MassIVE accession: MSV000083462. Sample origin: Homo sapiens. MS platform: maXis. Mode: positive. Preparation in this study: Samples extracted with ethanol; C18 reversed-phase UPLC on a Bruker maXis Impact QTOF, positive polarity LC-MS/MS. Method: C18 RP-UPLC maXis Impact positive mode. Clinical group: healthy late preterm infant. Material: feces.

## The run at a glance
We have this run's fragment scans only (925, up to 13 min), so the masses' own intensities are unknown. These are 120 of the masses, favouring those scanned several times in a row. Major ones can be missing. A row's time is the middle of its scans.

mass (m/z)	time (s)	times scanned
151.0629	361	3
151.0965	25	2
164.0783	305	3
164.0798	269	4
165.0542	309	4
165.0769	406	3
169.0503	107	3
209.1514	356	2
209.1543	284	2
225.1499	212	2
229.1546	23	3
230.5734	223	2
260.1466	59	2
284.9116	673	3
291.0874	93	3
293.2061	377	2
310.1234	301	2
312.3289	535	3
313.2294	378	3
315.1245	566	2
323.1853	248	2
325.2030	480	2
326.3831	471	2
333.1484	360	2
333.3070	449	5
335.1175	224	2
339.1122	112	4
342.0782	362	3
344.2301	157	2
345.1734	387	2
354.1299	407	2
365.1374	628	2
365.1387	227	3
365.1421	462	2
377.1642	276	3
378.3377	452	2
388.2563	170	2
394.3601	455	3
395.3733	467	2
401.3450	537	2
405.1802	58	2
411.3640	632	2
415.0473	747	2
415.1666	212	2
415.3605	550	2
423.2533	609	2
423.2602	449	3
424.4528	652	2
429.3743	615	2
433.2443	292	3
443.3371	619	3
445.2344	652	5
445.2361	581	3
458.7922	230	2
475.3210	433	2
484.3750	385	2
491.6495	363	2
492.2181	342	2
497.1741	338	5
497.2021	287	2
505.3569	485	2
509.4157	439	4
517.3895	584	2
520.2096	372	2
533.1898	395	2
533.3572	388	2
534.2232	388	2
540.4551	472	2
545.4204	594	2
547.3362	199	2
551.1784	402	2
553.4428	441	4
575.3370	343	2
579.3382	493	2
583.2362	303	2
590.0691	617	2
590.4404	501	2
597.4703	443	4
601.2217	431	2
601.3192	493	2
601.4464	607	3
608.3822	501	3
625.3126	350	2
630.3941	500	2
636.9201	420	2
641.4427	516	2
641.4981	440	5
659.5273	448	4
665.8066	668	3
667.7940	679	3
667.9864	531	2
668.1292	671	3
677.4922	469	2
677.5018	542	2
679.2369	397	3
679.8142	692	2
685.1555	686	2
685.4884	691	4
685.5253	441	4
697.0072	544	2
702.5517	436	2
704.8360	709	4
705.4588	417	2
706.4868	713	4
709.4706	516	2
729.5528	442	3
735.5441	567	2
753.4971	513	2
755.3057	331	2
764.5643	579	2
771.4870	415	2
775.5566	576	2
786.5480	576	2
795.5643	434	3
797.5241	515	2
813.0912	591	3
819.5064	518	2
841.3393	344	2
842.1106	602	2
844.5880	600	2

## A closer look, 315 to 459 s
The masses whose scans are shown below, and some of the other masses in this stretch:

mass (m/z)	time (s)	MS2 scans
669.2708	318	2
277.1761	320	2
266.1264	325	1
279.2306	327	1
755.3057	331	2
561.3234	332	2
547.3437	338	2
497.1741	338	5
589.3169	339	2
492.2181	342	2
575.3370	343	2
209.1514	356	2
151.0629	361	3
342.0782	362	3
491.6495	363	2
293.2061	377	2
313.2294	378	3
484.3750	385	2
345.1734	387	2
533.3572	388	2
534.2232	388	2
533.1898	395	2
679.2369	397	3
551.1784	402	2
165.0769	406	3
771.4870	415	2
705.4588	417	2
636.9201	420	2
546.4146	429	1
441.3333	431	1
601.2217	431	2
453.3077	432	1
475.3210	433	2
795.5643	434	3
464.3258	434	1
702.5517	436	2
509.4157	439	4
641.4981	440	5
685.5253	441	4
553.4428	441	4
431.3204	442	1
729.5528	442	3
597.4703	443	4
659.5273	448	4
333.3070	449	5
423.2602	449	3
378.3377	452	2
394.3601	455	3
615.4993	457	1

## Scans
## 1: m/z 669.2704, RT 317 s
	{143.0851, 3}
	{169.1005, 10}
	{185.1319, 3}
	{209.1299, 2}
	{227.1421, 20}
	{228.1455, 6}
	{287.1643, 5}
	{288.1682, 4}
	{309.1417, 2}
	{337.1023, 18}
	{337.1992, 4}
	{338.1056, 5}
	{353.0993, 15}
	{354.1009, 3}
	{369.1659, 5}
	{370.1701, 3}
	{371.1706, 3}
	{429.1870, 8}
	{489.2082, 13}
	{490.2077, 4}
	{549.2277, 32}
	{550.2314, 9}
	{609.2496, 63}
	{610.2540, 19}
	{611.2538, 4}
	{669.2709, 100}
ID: Neutral losses: C2H4O2 to 609.2496, C6H12O6 to 489.2082.

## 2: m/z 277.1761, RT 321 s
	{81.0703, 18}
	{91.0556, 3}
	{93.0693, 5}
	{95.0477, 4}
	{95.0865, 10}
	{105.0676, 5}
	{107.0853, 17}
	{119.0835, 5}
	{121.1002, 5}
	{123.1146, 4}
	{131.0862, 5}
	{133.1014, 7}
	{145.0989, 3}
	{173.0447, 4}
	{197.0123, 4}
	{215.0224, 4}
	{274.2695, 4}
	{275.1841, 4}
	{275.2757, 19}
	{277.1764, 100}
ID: By mass alone: 131.0862 C10H11+, 95.0865 C7H11+, 91.0556 C7H7+, 81.0703 C6H9+. Commonly read as 91.0556 (benzyl or tropylium), though other structures fit.

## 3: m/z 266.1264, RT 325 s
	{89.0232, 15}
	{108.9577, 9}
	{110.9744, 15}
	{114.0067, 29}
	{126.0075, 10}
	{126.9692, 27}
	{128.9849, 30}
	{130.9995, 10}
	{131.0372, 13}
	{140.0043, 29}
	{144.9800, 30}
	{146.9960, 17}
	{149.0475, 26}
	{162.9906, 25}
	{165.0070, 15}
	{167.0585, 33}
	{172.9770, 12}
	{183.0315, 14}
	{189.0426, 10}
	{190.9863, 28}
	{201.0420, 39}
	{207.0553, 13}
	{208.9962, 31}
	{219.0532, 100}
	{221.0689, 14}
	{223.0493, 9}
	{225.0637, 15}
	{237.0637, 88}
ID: Neutral losses: C2H7N to 221.0689. By mass alone: 89.0232 C3H5O3+.

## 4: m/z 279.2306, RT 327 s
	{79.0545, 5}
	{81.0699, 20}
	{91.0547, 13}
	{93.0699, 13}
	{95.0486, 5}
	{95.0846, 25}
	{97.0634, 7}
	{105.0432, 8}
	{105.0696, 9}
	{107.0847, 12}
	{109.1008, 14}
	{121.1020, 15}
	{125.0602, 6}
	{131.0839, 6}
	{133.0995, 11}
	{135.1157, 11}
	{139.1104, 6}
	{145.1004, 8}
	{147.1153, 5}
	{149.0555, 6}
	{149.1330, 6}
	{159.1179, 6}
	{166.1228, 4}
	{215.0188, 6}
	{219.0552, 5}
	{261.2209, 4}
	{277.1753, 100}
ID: Ion formula probably C16H32NaO2+. Possibly formed in the source. (p = 0.67).
Fragment ions:
  79.0545: C6H7+
  81.0699: C6H9+
  93.0699: C7H9+
  97.0634: C4H10NaO+
  109.1008: C8H13+
  121.1020: C9H13+
  139.1104: C7H16NaO+
  149.1330: C11H17+
  261.2209: C16H30NaO+

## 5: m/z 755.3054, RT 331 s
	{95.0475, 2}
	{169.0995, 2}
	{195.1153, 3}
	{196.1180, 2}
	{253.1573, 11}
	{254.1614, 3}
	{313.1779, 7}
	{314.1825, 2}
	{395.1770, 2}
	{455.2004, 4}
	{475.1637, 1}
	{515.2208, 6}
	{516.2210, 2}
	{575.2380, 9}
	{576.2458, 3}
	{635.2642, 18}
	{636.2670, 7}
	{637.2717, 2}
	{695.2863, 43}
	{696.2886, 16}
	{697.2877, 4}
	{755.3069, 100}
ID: Neutral losses: C2H4O2 to 695.2863, C6H12O6 to 575.2380. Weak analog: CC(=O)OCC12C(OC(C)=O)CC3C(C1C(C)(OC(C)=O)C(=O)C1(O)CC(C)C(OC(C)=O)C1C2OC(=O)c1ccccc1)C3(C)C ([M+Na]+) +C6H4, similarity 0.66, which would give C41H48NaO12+.

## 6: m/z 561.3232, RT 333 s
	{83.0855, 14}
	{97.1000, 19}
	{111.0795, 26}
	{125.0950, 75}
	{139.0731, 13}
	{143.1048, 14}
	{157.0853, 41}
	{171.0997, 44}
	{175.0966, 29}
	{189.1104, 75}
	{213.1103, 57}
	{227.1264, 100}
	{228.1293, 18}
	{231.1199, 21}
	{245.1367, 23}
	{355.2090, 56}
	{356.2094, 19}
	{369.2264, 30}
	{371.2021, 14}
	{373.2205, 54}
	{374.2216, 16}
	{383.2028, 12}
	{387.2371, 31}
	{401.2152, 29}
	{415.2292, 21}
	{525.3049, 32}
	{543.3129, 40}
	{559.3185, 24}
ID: Neutral losses: H2O to 543.3129. By mass alone: 83.0855 C6H11+.

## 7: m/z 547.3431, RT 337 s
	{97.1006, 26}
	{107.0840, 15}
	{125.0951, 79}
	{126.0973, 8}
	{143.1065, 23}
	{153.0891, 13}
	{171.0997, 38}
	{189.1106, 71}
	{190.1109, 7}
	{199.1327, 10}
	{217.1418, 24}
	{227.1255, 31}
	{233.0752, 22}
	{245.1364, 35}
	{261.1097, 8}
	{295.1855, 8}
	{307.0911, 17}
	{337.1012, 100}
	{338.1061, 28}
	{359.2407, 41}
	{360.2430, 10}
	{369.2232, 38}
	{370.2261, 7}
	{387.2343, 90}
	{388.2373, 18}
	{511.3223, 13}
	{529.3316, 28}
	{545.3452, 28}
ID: Neutral losses: H2O to 529.3316, 2 H2O to 511.3223. By mass alone: 97.1006 C7H13+.

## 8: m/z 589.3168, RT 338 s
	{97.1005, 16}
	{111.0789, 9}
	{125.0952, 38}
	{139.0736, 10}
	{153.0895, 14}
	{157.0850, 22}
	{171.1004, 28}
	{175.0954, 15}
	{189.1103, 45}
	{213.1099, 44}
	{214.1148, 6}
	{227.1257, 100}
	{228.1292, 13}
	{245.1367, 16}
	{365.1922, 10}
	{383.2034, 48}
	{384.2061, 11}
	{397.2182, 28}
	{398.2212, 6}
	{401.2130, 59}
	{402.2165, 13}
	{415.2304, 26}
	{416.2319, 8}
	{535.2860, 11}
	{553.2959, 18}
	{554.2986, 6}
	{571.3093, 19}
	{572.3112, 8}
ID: Neutral losses: 2 H2O to 553.2959, 3 H2O to 535.2860. By mass alone: 97.1005 C7H13+.

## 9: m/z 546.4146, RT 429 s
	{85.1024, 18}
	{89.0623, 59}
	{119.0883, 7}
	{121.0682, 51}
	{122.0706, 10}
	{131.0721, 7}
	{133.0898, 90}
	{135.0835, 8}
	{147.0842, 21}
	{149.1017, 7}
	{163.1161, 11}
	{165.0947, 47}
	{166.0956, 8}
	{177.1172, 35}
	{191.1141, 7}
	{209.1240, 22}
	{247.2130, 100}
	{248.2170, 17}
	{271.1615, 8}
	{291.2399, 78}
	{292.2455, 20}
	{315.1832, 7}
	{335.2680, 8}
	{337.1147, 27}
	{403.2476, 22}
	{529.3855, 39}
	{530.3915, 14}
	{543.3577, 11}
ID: Neutral losses: NH3 to 529.3855. By mass alone: 85.1024 C6H13+.

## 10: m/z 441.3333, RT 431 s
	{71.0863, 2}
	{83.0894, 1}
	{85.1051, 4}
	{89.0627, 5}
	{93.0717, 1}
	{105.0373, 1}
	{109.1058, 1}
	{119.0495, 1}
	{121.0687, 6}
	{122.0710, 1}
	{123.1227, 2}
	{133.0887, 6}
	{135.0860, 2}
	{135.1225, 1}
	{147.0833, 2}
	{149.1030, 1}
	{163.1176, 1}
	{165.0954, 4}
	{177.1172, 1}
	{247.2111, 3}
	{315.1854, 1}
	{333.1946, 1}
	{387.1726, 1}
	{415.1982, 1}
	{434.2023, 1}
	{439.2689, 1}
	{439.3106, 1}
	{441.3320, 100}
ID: Ion formula probably C24H45N2O5+. This scan alone may not settle the call.

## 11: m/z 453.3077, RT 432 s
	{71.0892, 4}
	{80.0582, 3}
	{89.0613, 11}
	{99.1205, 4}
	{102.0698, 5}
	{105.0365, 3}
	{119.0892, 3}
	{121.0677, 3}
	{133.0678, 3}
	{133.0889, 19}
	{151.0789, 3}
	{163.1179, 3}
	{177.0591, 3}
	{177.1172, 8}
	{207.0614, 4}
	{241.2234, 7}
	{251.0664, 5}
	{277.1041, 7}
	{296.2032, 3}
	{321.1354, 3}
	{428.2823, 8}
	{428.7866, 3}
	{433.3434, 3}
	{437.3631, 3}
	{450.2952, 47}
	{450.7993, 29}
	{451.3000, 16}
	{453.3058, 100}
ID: By mass alone: 89.0613 C4H9O2+. Commonly read as 89.0613 (polyethylene glycol unit), though other structures fit.

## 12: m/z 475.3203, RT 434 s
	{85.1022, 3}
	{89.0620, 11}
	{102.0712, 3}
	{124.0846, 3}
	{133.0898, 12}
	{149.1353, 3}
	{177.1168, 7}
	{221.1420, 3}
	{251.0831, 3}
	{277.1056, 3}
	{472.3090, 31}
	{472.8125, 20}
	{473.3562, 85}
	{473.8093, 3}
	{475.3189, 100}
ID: Ion formula probably C27H43N2O5+. The call may need more than this one scan. Some main peaks are unassigned, so the spectrum may be mixed.

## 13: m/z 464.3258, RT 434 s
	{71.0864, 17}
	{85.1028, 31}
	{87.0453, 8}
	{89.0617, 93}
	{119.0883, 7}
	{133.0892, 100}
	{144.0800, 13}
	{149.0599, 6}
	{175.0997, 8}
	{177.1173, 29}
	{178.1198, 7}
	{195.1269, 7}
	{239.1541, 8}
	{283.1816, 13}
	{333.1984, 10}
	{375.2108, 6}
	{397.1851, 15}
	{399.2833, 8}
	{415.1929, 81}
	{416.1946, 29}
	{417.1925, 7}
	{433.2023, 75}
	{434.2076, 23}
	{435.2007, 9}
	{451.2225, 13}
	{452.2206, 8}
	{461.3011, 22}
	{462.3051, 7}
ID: By mass alone: 87.0453 C4H7O2+, 85.1028 C6H13+, 71.0864 C5H11+.

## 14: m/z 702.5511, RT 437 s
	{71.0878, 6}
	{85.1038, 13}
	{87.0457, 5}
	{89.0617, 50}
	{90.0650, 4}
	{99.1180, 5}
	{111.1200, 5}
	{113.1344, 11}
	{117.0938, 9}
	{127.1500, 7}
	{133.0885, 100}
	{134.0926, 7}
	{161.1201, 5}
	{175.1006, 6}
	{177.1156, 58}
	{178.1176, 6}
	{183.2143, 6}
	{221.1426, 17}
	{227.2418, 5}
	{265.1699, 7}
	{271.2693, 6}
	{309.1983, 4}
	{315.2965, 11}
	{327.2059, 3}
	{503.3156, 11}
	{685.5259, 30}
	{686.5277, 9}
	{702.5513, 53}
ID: Neutral losses: NH3 to 685.5259. By mass alone: 127.1500 C9H19+, 99.1180 C7H15+.

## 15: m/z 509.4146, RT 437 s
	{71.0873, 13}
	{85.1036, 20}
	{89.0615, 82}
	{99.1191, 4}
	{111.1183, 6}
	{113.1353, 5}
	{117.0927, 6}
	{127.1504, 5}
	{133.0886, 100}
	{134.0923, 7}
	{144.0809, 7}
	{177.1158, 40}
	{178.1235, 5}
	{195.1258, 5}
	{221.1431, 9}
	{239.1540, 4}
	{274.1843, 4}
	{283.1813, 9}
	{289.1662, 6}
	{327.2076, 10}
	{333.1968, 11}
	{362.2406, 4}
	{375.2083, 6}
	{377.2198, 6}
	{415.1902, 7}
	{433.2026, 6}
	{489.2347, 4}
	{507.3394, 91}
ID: By mass alone: 117.0927 C6H13O2+, 111.1183 C8H15+.

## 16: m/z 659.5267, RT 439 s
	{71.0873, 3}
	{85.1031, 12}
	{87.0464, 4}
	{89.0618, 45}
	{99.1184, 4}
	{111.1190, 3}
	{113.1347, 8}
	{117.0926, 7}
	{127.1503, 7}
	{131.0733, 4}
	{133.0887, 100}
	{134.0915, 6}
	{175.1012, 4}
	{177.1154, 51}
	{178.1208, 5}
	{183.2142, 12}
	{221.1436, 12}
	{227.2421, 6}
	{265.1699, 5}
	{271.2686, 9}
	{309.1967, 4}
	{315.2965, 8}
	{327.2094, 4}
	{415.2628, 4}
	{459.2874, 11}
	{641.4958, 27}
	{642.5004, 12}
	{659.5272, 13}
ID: Ion formula probably C39H72NaO6+. The call may need more than this one scan. Some main peaks are unassigned, so the spectrum may be mixed.

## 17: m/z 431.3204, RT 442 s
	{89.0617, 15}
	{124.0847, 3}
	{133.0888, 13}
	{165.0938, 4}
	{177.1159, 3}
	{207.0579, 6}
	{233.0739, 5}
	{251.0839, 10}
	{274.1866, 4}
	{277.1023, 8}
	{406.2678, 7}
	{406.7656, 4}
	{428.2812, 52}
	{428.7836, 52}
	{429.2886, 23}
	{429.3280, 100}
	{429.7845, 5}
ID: Ion formula probably C27H43O4+. The call may need more than this one scan. Some main peaks are unassigned, so the spectrum may be mixed.

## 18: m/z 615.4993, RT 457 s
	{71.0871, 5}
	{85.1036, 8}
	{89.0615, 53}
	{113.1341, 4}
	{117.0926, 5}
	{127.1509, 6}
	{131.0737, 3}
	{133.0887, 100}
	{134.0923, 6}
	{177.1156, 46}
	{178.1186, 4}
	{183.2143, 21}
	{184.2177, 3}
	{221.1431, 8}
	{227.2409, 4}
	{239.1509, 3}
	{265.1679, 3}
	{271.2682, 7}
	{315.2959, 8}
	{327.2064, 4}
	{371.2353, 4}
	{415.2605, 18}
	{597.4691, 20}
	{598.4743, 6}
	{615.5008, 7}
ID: Ion formula probably C37H68NaO5+. The call may need more than this one scan. Some main peaks are unassigned, so the spectrum may be mixed.

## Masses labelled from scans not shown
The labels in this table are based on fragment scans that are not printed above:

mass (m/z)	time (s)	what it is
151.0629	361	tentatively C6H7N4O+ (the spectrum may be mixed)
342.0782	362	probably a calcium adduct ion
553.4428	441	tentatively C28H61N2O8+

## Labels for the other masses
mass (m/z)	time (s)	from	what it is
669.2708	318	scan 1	not assigned
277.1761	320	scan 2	not assigned
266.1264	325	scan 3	not assigned
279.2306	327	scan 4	tentatively C16H32NaO2+
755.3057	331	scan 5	not assigned
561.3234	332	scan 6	not assigned
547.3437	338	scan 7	not assigned
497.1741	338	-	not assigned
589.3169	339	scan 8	not assigned
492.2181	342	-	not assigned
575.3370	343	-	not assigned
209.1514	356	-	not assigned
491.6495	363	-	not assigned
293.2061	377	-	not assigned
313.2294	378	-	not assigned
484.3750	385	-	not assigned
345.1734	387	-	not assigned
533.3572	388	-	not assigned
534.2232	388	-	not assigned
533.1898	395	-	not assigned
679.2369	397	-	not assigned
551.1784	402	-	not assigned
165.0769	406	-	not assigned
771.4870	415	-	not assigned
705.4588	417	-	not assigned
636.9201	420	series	likely a PEG-type polymer or detergent, one of a series 44.026 Da apart in neutral mass
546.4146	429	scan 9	not assigned
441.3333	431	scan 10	tentatively C24H45N2O5+
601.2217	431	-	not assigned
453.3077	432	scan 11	not assigned
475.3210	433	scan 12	tentatively C27H43N2O5+ (the spectrum may be mixed)
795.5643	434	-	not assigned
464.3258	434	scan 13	not assigned
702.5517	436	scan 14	not assigned
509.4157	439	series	likely a PEG-type polymer or detergent, one of a series 44.026 Da apart in neutral mass
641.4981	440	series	likely a PEG-type polymer or detergent, one of a series 44.026 Da apart in neutral mass
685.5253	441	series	likely a PEG-type polymer or detergent, one of a series 44.026 Da apart in neutral mass
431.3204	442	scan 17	tentatively C27H43O4+ (the spectrum may be mixed)
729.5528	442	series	likely a PEG-type polymer or detergent, one of a series 44.026 Da apart in neutral mass
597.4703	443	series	likely a PEG-type polymer or detergent, one of a series 44.026 Da apart in neutral mass
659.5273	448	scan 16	tentatively C39H72NaO6+ (the spectrum may be mixed)
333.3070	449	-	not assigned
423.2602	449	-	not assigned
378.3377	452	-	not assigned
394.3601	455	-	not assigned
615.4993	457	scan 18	tentatively C37H68NaO5+ (the spectrum may be mixed)